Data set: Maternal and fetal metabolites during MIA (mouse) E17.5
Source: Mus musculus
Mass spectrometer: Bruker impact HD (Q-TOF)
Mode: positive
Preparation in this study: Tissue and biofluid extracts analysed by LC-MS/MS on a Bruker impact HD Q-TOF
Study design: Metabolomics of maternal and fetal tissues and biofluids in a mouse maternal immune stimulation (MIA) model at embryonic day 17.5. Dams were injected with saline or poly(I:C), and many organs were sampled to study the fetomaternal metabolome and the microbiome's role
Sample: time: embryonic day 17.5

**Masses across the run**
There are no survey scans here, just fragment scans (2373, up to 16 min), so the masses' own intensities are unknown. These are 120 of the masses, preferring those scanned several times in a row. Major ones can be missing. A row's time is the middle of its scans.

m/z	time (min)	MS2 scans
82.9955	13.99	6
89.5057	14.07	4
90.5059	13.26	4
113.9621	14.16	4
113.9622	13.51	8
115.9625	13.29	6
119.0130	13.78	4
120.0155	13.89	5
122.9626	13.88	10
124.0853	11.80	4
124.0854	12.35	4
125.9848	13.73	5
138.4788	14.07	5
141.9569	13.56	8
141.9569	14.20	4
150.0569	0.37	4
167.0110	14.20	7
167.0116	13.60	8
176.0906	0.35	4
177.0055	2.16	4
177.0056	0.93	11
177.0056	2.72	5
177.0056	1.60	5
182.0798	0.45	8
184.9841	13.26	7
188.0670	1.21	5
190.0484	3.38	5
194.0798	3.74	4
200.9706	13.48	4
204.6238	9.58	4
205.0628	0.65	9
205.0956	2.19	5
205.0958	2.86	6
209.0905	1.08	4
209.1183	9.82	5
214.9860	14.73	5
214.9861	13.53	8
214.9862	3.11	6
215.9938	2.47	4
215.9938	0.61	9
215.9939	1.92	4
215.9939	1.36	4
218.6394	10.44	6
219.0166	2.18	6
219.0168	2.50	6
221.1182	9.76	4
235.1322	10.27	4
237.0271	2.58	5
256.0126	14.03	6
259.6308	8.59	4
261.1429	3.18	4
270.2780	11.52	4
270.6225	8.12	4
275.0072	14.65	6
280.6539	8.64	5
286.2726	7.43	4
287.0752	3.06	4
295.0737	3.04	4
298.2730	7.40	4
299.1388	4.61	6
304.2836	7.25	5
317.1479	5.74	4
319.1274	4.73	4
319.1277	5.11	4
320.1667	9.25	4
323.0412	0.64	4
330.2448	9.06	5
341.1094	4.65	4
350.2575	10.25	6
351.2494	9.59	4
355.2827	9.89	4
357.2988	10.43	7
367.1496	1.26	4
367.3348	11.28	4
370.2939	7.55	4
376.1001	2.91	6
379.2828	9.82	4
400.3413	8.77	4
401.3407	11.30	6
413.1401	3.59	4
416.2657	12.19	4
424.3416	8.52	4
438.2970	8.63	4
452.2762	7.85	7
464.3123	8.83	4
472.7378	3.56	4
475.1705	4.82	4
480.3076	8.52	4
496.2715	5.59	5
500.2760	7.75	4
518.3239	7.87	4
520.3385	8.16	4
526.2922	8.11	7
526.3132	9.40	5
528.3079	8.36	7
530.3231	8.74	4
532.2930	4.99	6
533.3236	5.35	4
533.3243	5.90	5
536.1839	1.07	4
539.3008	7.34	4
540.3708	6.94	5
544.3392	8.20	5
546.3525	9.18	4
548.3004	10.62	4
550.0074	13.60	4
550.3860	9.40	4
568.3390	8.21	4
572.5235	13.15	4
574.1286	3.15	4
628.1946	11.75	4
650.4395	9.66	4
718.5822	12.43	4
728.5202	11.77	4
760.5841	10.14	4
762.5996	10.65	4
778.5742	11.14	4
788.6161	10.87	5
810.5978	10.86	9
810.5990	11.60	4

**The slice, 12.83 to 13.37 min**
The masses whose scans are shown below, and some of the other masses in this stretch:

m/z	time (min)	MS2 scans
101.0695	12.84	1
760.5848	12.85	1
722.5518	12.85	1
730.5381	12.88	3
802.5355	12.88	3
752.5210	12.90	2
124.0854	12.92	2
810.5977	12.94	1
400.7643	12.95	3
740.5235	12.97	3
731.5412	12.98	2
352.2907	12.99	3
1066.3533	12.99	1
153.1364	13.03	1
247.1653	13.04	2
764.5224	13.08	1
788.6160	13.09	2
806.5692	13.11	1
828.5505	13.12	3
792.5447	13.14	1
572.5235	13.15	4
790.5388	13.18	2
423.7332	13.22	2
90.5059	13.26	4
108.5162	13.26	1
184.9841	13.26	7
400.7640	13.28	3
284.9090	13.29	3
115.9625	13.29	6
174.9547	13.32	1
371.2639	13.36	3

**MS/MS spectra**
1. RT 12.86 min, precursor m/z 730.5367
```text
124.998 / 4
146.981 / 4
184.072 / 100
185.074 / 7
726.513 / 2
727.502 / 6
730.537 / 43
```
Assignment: C40H77NO8P+; most likely C40H76NO8P as [M+H]+. No structure assigned. Class: Glycerophospholipids.

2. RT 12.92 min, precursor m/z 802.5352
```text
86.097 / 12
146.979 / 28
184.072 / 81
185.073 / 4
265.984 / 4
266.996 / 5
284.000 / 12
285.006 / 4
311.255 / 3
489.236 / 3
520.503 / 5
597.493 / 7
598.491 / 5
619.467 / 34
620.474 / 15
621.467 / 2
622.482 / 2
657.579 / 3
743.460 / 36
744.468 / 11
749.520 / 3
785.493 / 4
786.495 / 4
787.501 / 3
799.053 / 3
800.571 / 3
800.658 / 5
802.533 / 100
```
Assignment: Ion formula C44H78NNaO8P+; adduct and structure open. Class: Glycerophospholipids.

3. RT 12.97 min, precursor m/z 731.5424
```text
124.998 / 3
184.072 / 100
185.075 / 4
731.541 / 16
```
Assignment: Best ion formula, uncertain: C40H77NO8P+. What was isolated is the M+1 isotope of that ion.

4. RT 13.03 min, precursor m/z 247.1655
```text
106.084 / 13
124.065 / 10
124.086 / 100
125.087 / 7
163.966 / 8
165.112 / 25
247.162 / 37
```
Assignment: Best ion formula, uncertain: C12H19N6+. This scan alone may not settle the call.

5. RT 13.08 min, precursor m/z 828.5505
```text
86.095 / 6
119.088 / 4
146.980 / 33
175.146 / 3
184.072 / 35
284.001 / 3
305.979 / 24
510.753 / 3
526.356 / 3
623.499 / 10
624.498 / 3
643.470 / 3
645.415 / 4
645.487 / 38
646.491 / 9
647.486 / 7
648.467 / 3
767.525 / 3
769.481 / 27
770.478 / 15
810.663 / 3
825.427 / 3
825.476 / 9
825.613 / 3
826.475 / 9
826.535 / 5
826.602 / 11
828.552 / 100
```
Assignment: Best ion formula, uncertain: C46H80NNaO8P+.

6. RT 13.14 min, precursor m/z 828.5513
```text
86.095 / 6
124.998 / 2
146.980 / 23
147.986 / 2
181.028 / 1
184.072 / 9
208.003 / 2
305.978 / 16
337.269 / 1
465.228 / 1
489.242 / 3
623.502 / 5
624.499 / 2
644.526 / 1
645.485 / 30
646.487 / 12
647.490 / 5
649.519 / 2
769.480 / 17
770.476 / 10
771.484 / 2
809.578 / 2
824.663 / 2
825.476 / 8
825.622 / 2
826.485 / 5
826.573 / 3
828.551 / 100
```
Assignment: Ion formula C46H80NNaO8P+; adduct and structure open. Class: Glycerophospholipids.

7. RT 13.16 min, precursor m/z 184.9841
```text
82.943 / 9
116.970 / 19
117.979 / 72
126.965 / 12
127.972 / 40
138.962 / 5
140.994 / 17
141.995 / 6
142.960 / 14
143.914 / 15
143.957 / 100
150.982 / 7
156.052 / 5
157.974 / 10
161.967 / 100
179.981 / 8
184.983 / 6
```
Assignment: Reads as inorganic or metal-containing ion.

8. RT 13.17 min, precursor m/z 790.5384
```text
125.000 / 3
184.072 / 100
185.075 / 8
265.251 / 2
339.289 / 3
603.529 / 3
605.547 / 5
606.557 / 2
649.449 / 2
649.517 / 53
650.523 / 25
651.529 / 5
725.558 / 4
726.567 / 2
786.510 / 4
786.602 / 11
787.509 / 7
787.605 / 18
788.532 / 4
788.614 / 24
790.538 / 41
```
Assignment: Ion formula C45H77NO8P+; adduct and structure open. Class: Glycerophospholipids.

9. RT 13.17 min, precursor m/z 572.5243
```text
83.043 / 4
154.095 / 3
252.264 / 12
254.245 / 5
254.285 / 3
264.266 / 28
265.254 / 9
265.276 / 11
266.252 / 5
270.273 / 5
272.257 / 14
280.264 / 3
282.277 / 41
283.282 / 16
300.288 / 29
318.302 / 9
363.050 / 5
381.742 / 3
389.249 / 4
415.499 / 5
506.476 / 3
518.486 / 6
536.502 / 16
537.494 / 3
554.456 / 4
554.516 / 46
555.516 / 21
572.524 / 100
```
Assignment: Ion formula C34H70NO5+; adduct and structure open. Class: Sphingolipids.

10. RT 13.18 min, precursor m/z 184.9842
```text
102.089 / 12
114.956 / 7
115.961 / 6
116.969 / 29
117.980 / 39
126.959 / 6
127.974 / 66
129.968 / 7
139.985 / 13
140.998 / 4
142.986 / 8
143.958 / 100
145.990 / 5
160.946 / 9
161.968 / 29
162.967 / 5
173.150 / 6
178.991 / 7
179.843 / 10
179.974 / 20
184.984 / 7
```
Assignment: Reads as inorganic or metal-containing ion.

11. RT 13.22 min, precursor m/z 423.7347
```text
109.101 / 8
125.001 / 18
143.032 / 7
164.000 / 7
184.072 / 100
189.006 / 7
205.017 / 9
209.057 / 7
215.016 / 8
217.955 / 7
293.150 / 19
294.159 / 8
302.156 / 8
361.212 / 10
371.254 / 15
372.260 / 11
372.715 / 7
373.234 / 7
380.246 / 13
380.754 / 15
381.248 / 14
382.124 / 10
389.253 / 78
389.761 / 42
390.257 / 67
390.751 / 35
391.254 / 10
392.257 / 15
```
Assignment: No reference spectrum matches. Formula: undetermined. Fragments with one fitting formula: 109.101 C8H13+.

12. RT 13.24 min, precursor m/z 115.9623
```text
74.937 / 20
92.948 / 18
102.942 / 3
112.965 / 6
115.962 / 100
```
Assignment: Reads as inorganic or metal-containing ion. This scan alone may not settle the call.

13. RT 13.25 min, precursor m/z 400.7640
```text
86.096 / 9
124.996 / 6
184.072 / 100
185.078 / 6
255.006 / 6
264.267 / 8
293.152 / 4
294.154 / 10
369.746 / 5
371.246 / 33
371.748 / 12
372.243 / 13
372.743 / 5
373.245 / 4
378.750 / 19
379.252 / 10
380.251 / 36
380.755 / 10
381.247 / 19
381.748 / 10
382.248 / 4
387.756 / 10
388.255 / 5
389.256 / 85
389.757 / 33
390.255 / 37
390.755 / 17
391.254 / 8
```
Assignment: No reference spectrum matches. Formula: undetermined. Losses from the precursor: HF to 380.755. Fragments with one fitting formula: 86.096 C5H12N+.

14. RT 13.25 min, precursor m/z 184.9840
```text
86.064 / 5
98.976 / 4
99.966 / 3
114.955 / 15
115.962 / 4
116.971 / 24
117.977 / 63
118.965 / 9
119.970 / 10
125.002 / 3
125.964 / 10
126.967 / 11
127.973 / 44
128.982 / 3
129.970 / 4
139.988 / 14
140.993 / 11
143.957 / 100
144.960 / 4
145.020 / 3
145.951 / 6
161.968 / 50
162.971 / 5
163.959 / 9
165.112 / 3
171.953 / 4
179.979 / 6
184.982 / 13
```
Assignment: Reads as inorganic or metal-containing ion.

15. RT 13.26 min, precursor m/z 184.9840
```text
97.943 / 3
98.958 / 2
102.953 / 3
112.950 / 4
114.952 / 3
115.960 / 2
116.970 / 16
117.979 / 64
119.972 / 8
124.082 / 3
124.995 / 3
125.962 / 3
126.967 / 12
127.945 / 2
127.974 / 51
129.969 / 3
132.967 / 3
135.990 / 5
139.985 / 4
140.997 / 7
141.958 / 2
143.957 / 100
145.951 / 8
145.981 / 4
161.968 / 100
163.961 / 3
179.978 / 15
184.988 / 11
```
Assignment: Reads as inorganic or metal-containing ion.

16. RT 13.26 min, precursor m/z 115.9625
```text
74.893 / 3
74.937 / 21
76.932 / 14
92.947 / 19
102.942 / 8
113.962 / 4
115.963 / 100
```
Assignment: Reads as inorganic or metal-containing ion. This scan alone may not settle the call.

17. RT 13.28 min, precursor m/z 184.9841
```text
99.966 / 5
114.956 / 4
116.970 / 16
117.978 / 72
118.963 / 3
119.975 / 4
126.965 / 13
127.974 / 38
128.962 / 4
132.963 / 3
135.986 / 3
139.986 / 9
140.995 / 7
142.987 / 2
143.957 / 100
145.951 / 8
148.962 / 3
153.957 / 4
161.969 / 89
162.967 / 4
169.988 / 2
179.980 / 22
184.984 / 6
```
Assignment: Reads as inorganic or metal-containing ion.

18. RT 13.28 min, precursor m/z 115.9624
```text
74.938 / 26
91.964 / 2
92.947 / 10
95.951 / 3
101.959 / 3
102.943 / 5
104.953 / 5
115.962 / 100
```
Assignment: Reads as inorganic or metal-containing ion. This scan alone may not settle the call.

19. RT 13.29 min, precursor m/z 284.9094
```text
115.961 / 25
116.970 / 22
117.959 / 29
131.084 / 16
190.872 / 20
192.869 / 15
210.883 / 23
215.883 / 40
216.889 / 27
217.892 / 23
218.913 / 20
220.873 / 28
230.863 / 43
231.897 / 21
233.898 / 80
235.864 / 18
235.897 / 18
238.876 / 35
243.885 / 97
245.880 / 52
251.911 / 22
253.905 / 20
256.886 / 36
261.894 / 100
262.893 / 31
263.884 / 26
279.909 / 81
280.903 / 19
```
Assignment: Reads as inorganic or metal-containing ion. This scan alone may not settle the call.

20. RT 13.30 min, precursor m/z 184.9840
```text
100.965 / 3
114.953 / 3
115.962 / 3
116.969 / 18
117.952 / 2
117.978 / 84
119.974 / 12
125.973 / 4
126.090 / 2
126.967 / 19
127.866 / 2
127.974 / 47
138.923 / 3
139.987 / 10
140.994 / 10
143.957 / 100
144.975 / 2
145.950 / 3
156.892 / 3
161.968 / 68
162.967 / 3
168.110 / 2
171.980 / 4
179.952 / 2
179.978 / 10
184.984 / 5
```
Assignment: Reads as inorganic or metal-containing ion.

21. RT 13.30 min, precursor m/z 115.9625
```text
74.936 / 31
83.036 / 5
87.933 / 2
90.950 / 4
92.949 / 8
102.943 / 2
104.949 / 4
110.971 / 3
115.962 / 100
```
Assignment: Reads as inorganic or metal-containing ion. This scan alone may not settle the call.

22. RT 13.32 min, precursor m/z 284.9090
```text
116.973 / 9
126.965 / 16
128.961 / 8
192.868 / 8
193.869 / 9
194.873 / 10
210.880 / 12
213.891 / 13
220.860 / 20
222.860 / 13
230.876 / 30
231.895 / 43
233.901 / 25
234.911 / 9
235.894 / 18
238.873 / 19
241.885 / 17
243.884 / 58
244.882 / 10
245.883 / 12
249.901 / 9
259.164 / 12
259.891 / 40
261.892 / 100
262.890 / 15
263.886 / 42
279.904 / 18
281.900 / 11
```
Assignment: Reads as inorganic or metal-containing ion. This scan alone may not settle the call.

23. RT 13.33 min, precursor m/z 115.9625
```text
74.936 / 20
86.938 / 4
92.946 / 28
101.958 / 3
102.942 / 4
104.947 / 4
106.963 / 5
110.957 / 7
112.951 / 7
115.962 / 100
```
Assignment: Reads as inorganic or metal-containing ion.

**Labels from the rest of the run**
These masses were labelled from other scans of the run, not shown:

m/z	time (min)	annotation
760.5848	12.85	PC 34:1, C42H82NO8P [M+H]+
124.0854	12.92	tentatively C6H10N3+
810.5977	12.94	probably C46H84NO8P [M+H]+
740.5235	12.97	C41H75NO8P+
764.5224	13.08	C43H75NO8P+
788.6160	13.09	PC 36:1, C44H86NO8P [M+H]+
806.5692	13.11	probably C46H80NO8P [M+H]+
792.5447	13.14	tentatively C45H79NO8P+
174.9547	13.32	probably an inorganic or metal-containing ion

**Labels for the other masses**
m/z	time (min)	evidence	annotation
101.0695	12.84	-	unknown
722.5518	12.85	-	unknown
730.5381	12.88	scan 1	probably C40H76NO8P [M+H]+
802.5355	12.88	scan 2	C44H78NNaO8P+
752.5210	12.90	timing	probably [M+Na]+ of the molecule that gives 730.5381 (C40H76NO8P)
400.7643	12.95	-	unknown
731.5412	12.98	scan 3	perhaps an isotope peak of C40H77NO8P+
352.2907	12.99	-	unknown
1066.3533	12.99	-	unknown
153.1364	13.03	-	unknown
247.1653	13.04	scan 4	tentatively C12H19N6+
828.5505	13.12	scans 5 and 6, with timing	probably [M+Na]+ of the molecule that gives 806.5692 (C46H80NO8P)
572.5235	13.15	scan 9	C34H70NO5+
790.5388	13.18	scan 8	C45H77NO8P+
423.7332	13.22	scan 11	unknown
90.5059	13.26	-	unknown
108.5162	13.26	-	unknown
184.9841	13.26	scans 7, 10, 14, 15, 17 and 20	probably an inorganic or metal-containing ion
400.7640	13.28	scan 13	unknown
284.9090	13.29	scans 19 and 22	probably an inorganic or metal-containing ion
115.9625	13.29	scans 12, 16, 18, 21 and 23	probably an inorganic or metal-containing ion
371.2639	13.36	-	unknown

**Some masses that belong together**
- At 12.88 min, 2 masses probably come from one molecule, C40H76NO8P: 730.5381 [M+H]+ and 752.5210 [M+Na]+.
- At 13.11 min, 2 masses probably come from one molecule, C46H80NO8P: 806.5692 [M+H]+ and 828.5505 [M+Na]+.